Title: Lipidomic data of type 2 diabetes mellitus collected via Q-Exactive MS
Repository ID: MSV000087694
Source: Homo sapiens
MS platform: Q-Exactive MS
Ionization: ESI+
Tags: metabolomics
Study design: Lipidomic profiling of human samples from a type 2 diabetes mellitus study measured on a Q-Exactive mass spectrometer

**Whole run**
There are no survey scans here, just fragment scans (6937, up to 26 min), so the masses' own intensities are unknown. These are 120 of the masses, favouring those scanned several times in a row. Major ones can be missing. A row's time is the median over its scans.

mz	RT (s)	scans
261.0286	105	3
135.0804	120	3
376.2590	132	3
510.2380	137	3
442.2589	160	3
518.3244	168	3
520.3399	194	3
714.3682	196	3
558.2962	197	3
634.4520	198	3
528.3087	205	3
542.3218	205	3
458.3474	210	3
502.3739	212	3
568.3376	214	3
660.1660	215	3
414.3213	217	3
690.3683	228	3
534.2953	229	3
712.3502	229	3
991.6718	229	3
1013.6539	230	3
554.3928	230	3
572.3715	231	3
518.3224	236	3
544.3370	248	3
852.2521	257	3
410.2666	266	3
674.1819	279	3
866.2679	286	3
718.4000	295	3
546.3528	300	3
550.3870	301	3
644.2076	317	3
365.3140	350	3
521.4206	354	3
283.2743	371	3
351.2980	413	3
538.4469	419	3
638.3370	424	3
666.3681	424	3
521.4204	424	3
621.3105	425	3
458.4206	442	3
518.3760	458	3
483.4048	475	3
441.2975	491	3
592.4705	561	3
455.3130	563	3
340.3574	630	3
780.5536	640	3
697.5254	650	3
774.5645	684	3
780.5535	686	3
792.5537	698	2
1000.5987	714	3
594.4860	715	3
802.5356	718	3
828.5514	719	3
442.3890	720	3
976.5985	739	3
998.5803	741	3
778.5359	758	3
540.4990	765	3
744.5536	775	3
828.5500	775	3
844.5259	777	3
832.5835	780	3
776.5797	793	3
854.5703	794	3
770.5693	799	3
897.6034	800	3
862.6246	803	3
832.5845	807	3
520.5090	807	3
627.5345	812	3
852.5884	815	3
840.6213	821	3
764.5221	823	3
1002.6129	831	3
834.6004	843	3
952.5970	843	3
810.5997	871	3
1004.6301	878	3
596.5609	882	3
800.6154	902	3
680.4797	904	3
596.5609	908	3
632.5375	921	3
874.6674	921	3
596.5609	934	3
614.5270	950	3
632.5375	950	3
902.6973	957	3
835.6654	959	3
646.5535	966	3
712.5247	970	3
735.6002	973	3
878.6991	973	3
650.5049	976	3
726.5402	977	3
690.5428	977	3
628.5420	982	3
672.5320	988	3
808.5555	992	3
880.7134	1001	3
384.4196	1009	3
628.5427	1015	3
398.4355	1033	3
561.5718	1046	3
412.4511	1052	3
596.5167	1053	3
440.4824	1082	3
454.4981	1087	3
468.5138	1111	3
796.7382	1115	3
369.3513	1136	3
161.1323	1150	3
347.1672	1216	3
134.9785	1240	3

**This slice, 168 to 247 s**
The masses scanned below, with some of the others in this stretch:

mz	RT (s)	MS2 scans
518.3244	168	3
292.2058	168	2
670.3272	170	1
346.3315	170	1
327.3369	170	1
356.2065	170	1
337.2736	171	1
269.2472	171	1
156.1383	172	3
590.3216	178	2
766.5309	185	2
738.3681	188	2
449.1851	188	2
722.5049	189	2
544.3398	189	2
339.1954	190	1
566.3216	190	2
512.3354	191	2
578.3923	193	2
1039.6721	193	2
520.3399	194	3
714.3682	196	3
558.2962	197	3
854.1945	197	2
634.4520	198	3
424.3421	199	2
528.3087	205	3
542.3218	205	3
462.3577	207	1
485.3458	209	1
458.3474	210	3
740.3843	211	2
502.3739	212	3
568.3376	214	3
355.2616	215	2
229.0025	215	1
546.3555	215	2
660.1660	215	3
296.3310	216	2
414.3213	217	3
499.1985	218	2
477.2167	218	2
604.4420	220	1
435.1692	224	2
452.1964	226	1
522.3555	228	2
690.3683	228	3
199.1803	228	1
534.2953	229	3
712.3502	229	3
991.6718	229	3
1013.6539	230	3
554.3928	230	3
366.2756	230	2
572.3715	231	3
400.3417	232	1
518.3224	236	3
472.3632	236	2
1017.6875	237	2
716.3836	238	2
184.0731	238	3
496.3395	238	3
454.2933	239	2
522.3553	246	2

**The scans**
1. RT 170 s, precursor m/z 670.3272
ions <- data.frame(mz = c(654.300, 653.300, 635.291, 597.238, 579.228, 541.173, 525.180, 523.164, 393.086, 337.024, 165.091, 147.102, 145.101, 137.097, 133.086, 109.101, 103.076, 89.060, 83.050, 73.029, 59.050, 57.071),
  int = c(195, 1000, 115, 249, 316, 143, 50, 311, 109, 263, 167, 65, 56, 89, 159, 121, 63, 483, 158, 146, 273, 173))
Precursor loses H2O + NH3 to 635.291. Low-mass fragments fit 147.102 C7H15O3+, 137.097 C9H13O+, 133.086 C6H13O3+, 109.101 C8H13+, 103.076 C5H11O2+, 89.060 C4H9O2+, 83.050 C5H7O+, 73.029 C3H5O2+.

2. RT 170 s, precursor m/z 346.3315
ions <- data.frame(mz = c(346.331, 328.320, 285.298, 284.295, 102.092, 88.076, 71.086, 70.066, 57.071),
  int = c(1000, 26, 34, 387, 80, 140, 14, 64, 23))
Ion formula C20H44NO3+; adduct and structure open.

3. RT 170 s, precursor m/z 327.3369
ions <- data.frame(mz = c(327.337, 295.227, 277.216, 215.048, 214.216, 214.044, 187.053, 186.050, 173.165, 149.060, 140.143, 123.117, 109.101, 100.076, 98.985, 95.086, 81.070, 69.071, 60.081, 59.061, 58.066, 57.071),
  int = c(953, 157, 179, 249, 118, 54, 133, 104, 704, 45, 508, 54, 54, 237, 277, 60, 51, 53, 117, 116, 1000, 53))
Low-mass fragments fit 140.143 C9H18N+, 123.117 C9H15+, 109.101 C8H13+, 100.076 C5H10NO+, 95.086 C7H11+, 81.070 C6H9+, 69.071 C5H9+, 60.081 C3H10N+.

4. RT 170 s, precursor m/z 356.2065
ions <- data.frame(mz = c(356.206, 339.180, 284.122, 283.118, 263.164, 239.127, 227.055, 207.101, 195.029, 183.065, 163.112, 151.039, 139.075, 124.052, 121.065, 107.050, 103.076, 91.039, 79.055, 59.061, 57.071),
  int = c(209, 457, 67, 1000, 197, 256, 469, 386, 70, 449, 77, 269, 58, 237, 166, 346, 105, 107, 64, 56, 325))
C18H30NO6+; most likely C18H26O6 as [M+NH4]+. No structure assigned. Estimated probability 0.96.
Assigned peaks: m/z 356.206 C18H30NO6+ (precursor); m/z 283.118 C14H19O6+ (C4H11N lost); m/z 263.164 C16H23O3+ (C2H7NO3 lost); m/z 227.055 C10H11O6+; m/z 207.101 C12H15O3+; m/z 195.029 C9H7O5+; m/z 183.065 C9H11O4+; m/z 163.112 C11H15O+; m/z 151.039 C8H7O3+; m/z 139.075 C8H11O2+; m/z 124.052 C7H8O2+•; m/z 121.065 C8H9O+; m/z 107.050 C7H7O+; m/z 103.076 C5H11O2+; m/z 91.039 C3H7O3+; m/z 79.055 C6H7+; m/z 57.071 C4H9+

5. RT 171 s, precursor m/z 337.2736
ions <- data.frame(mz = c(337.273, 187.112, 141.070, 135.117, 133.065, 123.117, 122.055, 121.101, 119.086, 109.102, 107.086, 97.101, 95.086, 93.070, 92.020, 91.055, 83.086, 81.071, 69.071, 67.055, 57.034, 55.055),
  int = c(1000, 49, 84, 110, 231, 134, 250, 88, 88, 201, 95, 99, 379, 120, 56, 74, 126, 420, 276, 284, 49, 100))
Likely the lipid MG 18:2 (C21H38O4, [M+H-H2O]+). Estimated probability 0.88.
Assigned peaks: m/z 337.273 C21H37O3+ (precursor); m/z 141.070 C11H9+; m/z 135.117 C10H15+; m/z 133.065 C9H9O+; m/z 123.117 C9H15+; m/z 121.101 C9H13+; m/z 119.086 C9H11+; m/z 109.102 C8H13+; m/z 107.086 C8H11+; m/z 97.101 C7H13+; m/z 95.086 C7H11+; m/z 93.070 C7H9+; m/z 91.055 C7H7+; m/z 83.086 C6H11+; m/z 81.071 C6H9+; m/z 69.071 C5H9+; m/z 67.055 C5H7+; m/z 57.034 C3H5O+; m/z 55.055 C4H7+

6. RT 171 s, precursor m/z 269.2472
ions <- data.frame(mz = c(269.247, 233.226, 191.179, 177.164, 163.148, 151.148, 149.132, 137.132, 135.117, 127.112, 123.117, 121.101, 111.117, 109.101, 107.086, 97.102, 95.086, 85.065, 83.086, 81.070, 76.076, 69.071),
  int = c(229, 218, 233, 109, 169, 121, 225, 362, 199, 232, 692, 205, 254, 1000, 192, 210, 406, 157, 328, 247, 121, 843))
C17H33O2+; most likely C17H32O2 as [M+H]+. No structure assigned. Estimated probability 0.86.
Assigned peaks: m/z 269.247 C17H33O2+ (precursor); m/z 191.179 C14H23+; m/z 151.148 C11H19+; m/z 137.132 C10H17+; m/z 135.117 C10H15+; m/z 127.112 C8H15O+; m/z 123.117 C9H15+; m/z 121.101 C9H13+; m/z 111.117 C8H15+; m/z 109.101 C8H13+; m/z 107.086 C8H11+; m/z 97.102 C7H13+; m/z 95.086 C7H11+; m/z 85.065 C5H9O+; m/z 83.086 C6H11+; m/z 81.070 C6H9+; m/z 69.071 C5H9+
Candidates for C17H32O2 [M+H]+, with the chance of each: CC(O)CC1C(C)(O)CCC2C(C)(C)CCCC21C 0.16; not listed 0.84

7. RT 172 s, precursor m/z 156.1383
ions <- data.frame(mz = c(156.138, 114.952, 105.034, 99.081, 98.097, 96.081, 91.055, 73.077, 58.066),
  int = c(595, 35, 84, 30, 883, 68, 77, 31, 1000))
Tentatively Triacetonamine, CC1(C)CC(=O)CC(C)(C)N1 (C9H17NO, [M+H]+). Estimated probability 0.66.
Assigned peaks: m/z 156.138 C9H18NO+ (precursor); m/z 98.097 C6H12N+ (C3H6O lost); m/z 96.081 C6H10N+ (C3H8O lost); m/z 58.066 C3H8N+ (C6H10O lost)
Candidates for C9H17NO [M+H]+, with the chance of each: Triacetonamine, CC1(C)CC(=O)CC(C)(C)N1 0.66; not listed 0.34

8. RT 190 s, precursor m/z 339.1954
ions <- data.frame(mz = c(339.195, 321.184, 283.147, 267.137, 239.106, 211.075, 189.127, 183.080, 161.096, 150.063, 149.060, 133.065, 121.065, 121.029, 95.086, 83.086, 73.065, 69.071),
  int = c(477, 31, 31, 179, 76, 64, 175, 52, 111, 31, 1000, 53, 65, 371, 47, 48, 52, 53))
Ion formula C22H27O3+; adduct and structure open. Estimated probability 0.98.
Assigned peaks: m/z 339.195 C22H27O3+ (precursor); m/z 211.075 C14H11O2+; m/z 189.127 C13H17O+; m/z 183.080 C13H11O+; m/z 161.096 C11H13O+; m/z 149.060 C9H9O2+; m/z 133.065 C9H9O+; m/z 121.065 C8H9O+; m/z 121.029 C7H5O2+; m/z 95.086 C7H11+; m/z 83.086 C6H11+; m/z 73.065 C4H9O+; m/z 69.071 C5H9+

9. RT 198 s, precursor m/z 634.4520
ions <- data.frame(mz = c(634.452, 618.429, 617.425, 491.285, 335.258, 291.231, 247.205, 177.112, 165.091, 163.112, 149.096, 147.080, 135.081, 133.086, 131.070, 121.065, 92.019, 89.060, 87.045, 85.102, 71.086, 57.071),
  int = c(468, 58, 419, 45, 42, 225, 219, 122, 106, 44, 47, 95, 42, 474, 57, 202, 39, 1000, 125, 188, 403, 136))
C33H60O10, seen as [M+NH4]+. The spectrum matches Nonoxynol-9, CCCCCCCCCc1ccc(OCCOCCOCCOCCOCCOCCOCCOCCOCCO)cc1 (MSI level 2). A positional isomer or stereoisomer could give the same spectrum.
Assigned peaks: m/z 634.452 C33H64NO10+ (precursor); m/z 491.285 C24H43O10+ (*c1ccc(OCCOCCOCCOCCOCCOCCOCCOCCOCCO)cc1); m/z 335.258 C21H35O3+ (*CCOCCOCCOc1ccc(CCCCCCCCC)cc1); m/z 177.112 C8H17O4+ (*CCOCCOCCOCCO); m/z 165.091 C10H13O2+; m/z 163.112 C11H15O+; m/z 149.096 C10H13O+; m/z 147.080 C10H11O+; m/z 135.081 C9H11O+; m/z 133.086 C6H13O3+ (*CCOCCOCCO); m/z 131.070 C6H11O3+; m/z 121.065 C8H9O+; m/z 89.060 C4H9O2+ (*CCOCCO); m/z 87.045 C4H7O2+; m/z 85.102 C6H13+ (*CCCCCC); m/z 71.086 C5H11+ (*CCCCC); m/z 57.071 C4H9+ (*CCCC)

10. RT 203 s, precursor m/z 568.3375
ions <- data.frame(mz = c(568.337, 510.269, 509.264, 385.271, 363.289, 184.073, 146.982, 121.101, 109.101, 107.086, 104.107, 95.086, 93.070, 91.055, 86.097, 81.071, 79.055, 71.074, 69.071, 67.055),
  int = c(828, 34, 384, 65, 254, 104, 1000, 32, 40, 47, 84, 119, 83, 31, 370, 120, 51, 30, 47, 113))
Lipid LPC 20:3 (C28H52NO7P, [M+Na]+); chains and positions are not fixed. Estimated probability 0.91.
Assigned peaks: m/z 568.337 C28H52NNaO7P+ (precursor); m/z 509.264 C25H43NaO7P+ (C3H9N lost); m/z 363.289 C21H40NaO3+; m/z 146.982 C2H5NaO4P+; m/z 107.086 C8H11+; m/z 104.107 C5H14NO+; m/z 95.086 C7H11+; m/z 93.070 C7H9+; m/z 86.097 C5H12N+; m/z 81.071 C6H9+; m/z 79.055 C6H7+; m/z 69.071 C5H9+; m/z 67.055 C5H7+

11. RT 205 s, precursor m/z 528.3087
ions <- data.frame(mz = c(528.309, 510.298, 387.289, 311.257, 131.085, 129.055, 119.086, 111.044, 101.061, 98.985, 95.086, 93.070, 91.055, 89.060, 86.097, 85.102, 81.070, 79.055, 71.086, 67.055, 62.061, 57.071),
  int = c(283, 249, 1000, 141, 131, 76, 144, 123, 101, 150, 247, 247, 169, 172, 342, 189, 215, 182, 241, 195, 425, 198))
[M+H]+ of LPE 22:5, C27H46NO7P (rule-based lipid annotation). The chain is known only by its carbons and double bonds.
Assigned peaks: m/z 528.309 C27H47NO7P+ (precursor); m/z 131.085 C10H11+; m/z 129.055 C6H9O3+; m/z 119.086 C9H11+; m/z 111.044 C6H7O2+; m/z 101.061 C5H9O2+; m/z 98.985 H4O4P+; m/z 95.086 C7H11+; m/z 93.070 C7H9+; m/z 91.055 C7H7+; m/z 85.102 C6H13+; m/z 81.070 C6H9+; m/z 79.055 C6H7+; m/z 71.086 C5H11+; m/z 67.055 C5H7+; m/z 62.061 C2H8NO+; m/z 57.071 C4H9+

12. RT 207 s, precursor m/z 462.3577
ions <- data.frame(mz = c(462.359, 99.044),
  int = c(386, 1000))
Tentative composition C28H48NO4+. Estimated probability 0.86.
Assigned peaks: m/z 462.359 C28H48NO4+ (precursor); m/z 99.044 C5H7O2+

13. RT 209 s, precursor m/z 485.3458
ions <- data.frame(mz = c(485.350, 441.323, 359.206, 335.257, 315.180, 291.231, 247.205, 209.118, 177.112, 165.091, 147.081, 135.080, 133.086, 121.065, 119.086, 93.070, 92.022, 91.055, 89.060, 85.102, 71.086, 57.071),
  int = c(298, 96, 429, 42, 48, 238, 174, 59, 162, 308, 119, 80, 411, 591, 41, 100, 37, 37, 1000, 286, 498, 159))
Tentatively CCCCCCCCCc1ccc(OCCOCCOCCOCCOCCOCCO)cc1 or a related isomer (C27H48O7, [M+H]+). Estimated probability 0.51.
Assigned peaks: m/z 485.350 C27H49O7+ (precursor); m/z 441.323 C25H45O6+ (C2H4O lost); m/z 315.180 C16H27O6+; m/z 209.118 C12H17O3+; m/z 165.091 C10H13O2+; m/z 147.081 C10H11O+; m/z 135.080 C9H11O+; m/z 121.065 C8H9O+; m/z 119.086 C9H11+; m/z 93.070 C7H9+; m/z 85.102 C6H13+; m/z 71.086 C5H11+; m/z 57.071 C4H9+
Candidates for C27H48O7 [M+H]+, with the chance of each: CCCCCCCCCc1ccc(OCCOCCOCCOCCOCCOCCO)cc1 0.12; CCCCCCC(C)(C)c1ccc(OCCOCCOCCOCCOCCOCCO)cc1 0.12; not listed 0.76

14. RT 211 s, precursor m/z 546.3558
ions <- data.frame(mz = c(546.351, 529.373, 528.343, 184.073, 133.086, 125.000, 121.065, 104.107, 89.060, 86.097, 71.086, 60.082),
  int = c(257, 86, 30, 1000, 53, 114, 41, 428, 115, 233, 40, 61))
Appears at about the same time as scan 10, and the two masses fit one molecule, C28H52NO7P, as [M+Na]+ there and [M+H]+ here. Level 3: LPC 20:3 | C28H52NO7P | [M+H]+.
Assigned peaks: m/z 546.351 C28H53NO7P+ (precursor); m/z 184.073 C5H15NO4P+; m/z 125.000 C2H6O4P+; m/z 121.065 C8H9O+; m/z 104.107 C5H14NO+; m/z 86.097 C5H12N+; m/z 60.082 C3H10N+

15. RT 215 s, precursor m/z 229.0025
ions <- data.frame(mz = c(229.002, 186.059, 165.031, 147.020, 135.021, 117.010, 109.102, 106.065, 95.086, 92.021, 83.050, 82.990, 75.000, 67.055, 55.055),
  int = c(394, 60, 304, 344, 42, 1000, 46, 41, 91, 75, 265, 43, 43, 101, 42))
No annotation.

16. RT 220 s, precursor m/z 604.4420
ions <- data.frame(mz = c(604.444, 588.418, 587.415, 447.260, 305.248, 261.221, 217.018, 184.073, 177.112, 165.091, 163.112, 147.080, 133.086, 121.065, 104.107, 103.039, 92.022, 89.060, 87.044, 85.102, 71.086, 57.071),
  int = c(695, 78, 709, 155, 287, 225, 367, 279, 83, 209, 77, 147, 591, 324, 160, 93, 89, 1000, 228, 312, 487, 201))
C32H62NO9+; most likely C32H58O9 as [M+NH4]+. No structure assigned. Estimated probability 0.97.
Assigned peaks: m/z 604.444 C32H62NO9+ (precursor); m/z 447.260 C22H39O9+; m/z 305.248 C20H33O2+; m/z 261.221 C18H29O+; m/z 165.091 C10H13O2+; m/z 163.112 C11H15O+; m/z 147.080 C10H11O+; m/z 121.065 C8H9O+; m/z 103.039 C4H7O3+; m/z 87.044 C4H7O2+; m/z 85.102 C6H13+; m/z 71.086 C5H11+; m/z 57.071 C4H9+
Candidates for C32H58O9 [M+NH4]+, with the chance of each: CCCCCCCCCCc1ccc(OCCOCCOCCOCCOCCOCCOCCOCCO)cc1 (in silico) 0.19; not listed 0.81

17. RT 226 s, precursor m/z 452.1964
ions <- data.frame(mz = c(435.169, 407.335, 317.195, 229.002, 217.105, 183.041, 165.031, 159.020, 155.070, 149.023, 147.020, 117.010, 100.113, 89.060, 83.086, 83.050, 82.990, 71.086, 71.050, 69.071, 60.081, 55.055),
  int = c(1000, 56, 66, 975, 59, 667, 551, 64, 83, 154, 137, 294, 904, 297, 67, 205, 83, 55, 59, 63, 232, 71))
Low-mass fragments fit 155.070 C8H11O3+, 100.113 C6H14N+, 89.060 C4H9O2+, 83.086 C6H11+, 83.050 C5H7O+, 71.050 C4H7O+, 60.081 C3H10N+.

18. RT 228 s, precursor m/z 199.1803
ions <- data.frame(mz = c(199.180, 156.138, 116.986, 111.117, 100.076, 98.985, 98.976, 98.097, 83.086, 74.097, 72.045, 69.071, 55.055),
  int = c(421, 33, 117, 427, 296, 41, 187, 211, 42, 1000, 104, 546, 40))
C11H23N2O+; most likely C11H22N2O as [M+H]+. No structure assigned. Estimated probability 0.80.
Assigned peaks: m/z 199.180 C11H23N2O+ (precursor); m/z 111.117 C8H15+ (C3H8N2O lost); m/z 100.076 C5H10NO+ (C6H13N lost); m/z 98.097 C6H12N+; m/z 83.086 C6H11+; m/z 74.097 C4H12N+; m/z 72.045 C3H6NO+; m/z 69.071 C5H9+; m/z 55.055 C4H7+
Candidates for C11H22N2O [M+H]+, with the chance of each: 3-cyclohexyl-1,1-diethylurea, CCN(CC)C(=O)NC1CCCCC1 0.18; not listed 0.82

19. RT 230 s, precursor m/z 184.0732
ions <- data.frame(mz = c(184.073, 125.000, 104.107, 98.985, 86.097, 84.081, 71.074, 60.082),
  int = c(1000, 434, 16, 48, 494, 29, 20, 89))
Ion formula C5H15NO4P+; adduct and structure open. May be an in-source fragment. Estimated probability 1.00.
Assigned peaks: m/z 184.073 C5H15NO4P+ (precursor); m/z 125.000 C2H6O4P+ (C3H9N lost); m/z 98.985 H4O4P+ (C5H11N lost); m/z 86.097 C5H12N+ (H3PO4 lost); m/z 84.081 C5H10N+; m/z 60.082 C3H10N+

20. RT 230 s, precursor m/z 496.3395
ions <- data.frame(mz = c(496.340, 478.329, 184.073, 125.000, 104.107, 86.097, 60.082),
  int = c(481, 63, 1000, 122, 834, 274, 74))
[M+H]+ of LPC 16:0, C24H50NO7P (rule-based lipid annotation).
Assigned peaks: m/z 496.340 C24H51NO7P+ (precursor); m/z 184.073 C5H15NO4P+; m/z 125.000 C2H6O4P+; m/z 104.107 C5H14NO+; m/z 86.097 C5H12N+; m/z 60.082 C3H10N+

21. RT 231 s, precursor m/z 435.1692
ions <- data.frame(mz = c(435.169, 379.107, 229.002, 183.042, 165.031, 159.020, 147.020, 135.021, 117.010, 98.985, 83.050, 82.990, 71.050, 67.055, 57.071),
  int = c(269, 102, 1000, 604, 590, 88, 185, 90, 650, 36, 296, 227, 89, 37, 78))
C19H33O7P2+; most likely C19H32O7P2 as [M+H]+. No structure assigned. Estimated probability 0.95.
Assigned peaks: m/z 435.169 C19H33O7P2+ (precursor); m/z 229.002 C5H11O6P2+; m/z 165.031 C5H10O4P+; m/z 159.020 C6H8O3P+; m/z 147.020 C5H8O3P+; m/z 135.021 C4H8O3P+; m/z 83.050 C5H7O+; m/z 82.990 H4O3P+; m/z 71.050 C4H7O+; m/z 57.071 C4H9+
Candidates for C19H32O7P2 [M+H]+, with the chance of each: CC(C)(C)c1ccc(OP2OCC(CO)(COP(O)O)CO2)c(C(C)(C)C)c1 (in silico) 0.20; not listed 0.80

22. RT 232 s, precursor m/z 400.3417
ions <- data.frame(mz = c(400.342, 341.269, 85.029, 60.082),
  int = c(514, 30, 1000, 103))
Lipid: CAR 16:0 (C23H45NO4, [M+H]+). The spectrum gives chain length, not branching or attachment site.
Assigned peaks: m/z 400.342 C23H46NO4+ (precursor); m/z 85.029 C4H5O2+; m/z 60.082 C3H10N+

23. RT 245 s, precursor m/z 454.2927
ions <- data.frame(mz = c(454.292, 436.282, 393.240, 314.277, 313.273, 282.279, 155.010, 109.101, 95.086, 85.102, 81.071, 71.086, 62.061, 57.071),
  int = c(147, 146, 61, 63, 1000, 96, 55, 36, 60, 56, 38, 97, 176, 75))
Lipid: LPE 16:0 (C21H44NO7P, [M+H]+). The spectrum gives chain length, not branching or attachment site.
Assigned peaks: m/z 454.292 C21H45NO7P+ (precursor); m/z 436.282 C21H43NO6P+ (H2O lost); m/z 393.240 C19H38O6P+ (C2H7NO lost); m/z 95.086 C7H11+; m/z 85.102 C6H13+; m/z 71.086 C5H11+; m/z 62.061 C2H8NO+; m/z 57.071 C4H9+

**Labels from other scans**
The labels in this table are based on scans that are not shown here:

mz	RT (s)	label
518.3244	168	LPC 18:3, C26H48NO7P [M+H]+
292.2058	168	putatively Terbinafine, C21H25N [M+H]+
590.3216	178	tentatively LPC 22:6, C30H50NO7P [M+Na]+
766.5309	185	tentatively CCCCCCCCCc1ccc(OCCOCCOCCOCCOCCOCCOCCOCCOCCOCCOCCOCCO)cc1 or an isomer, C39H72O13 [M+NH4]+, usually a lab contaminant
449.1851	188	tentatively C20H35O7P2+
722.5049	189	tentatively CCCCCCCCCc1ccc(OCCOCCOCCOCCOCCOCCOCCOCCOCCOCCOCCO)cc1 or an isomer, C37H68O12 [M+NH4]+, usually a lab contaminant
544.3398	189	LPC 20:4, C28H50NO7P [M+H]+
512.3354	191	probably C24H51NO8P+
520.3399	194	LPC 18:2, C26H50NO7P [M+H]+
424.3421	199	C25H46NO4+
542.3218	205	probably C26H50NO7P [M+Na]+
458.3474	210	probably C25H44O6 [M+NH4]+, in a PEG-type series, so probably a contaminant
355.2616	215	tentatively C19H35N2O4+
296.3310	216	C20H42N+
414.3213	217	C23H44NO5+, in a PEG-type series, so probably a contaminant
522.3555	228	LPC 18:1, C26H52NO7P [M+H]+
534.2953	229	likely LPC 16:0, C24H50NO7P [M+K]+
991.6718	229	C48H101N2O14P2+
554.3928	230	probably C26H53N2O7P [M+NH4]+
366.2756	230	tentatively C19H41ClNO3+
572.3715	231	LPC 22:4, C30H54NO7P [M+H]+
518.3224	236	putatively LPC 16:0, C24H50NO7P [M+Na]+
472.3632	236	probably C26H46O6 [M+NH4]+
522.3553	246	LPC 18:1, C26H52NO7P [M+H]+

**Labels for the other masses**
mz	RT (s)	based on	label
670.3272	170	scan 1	not assigned
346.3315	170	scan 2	probably C20H44NO3+
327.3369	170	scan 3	not assigned
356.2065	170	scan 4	probably C18H26O6 [M+NH4]+
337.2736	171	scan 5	likely MG 18:2, C21H38O4 [M+H-H2O]+
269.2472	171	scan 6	probably C17H32O2 [M+H]+
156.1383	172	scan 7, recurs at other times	tentatively Triacetonamine, C9H17NO [M+H]+, usually a lab contaminant (perhaps background, or a peak's tail)
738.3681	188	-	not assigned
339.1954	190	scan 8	C22H27O3+
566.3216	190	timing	probably [M+Na]+ of the molecule that gives 544.3398 (LPC 20:4)
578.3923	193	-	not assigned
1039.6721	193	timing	probably [2M+H]+ of the molecule that gives 520.3399 (LPC 18:2)
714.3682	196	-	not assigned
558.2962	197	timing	probably [M+K]+ of the molecule that gives 520.3399 (LPC 18:2)
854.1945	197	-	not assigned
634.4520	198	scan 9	putatively Nonoxynol-9, C33H60O10 [M+NH4]+, usually a lab contaminant
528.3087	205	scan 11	LPE 22:5, C27H46NO7P [M+H]+
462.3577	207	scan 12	tentatively C28H48NO4+
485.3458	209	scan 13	tentatively CCCCCCCCCc1ccc(OCCOCCOCCOCCOCCOCCO)cc1 or an isomer, C27H48O7 [M+H]+, usually a lab contaminant
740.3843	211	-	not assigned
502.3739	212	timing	probably [M+NH4]+ of the molecule that gives 485.3458 (tentatively CCCCCCCCCc1ccc(OCCOCCOCCOCCOCCOCCO)cc1 or an isomer), usually a lab contaminant
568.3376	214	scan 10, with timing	probably [M+Na]+ of the molecule that gives 546.3555 (LPC 20:3)
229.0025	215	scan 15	not assigned
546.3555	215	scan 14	LPC 20:3, C28H52NO7P [M+H]+
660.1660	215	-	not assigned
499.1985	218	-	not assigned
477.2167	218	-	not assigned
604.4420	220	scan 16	probably C32H58O9 [M+NH4]+
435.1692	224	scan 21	probably C19H32O7P2 [M+H]+
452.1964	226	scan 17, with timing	probably [M+NH4]+ of the molecule that gives 435.1692 (C19H32O7P2)
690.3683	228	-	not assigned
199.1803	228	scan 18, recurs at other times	probably C11H22N2O [M+H]+ (perhaps background, or a peak's tail)
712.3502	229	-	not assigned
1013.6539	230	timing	probably [2M+Na]+ of the molecule that gives 534.2953 (likely LPC 16:0)
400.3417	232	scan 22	CAR 16:0, C23H45NO4 [M+H]+
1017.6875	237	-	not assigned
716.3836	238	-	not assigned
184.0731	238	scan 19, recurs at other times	C5H15NO4P+ (perhaps background, or a peak's tail)
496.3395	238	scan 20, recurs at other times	LPC 16:0, C24H50NO7P [M+H]+ (perhaps background, or a peak's tail)
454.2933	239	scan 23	LPE 16:0, C21H44NO7P [M+H]+

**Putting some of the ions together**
- At 189 s, 2 masses probably come from one molecule, LPC 20:4 (C28H50NO7P): 544.3398 [M+H]+ and 566.3216 [M+Na]+.
- At 194 s, 3 masses probably come from one molecule, LPC 18:2 (C26H50NO7P): 520.3399 [M+H]+, 558.2962 [M+K]+ and 1039.6721 [2M+H]+.
- At 209 s, 2 masses probably come from one molecule, tentatively CCCCCCCCCc1ccc(OCCOCCOCCOCCOCCOCCO)cc1 or an isomer (C27H48O7), usually a lab contaminant: 485.3458 [M+H]+ and 502.3739 [M+NH4]+.
- At 215 s, 2 masses probably come from one molecule, LPC 20:3 (C28H52NO7P): 546.3555 [M+H]+ and 568.3376 [M+Na]+.
- At 224 s, 2 masses probably come from one molecule, C19H32O7P2: 435.1692 [M+H]+ and 452.1964 [M+NH4]+.
- At 229 s, 2 masses probably come from one molecule, likely LPC 16:0 (C24H50NO7P): 534.2953 [M+K]+ and 1013.6539 [2M+Na]+.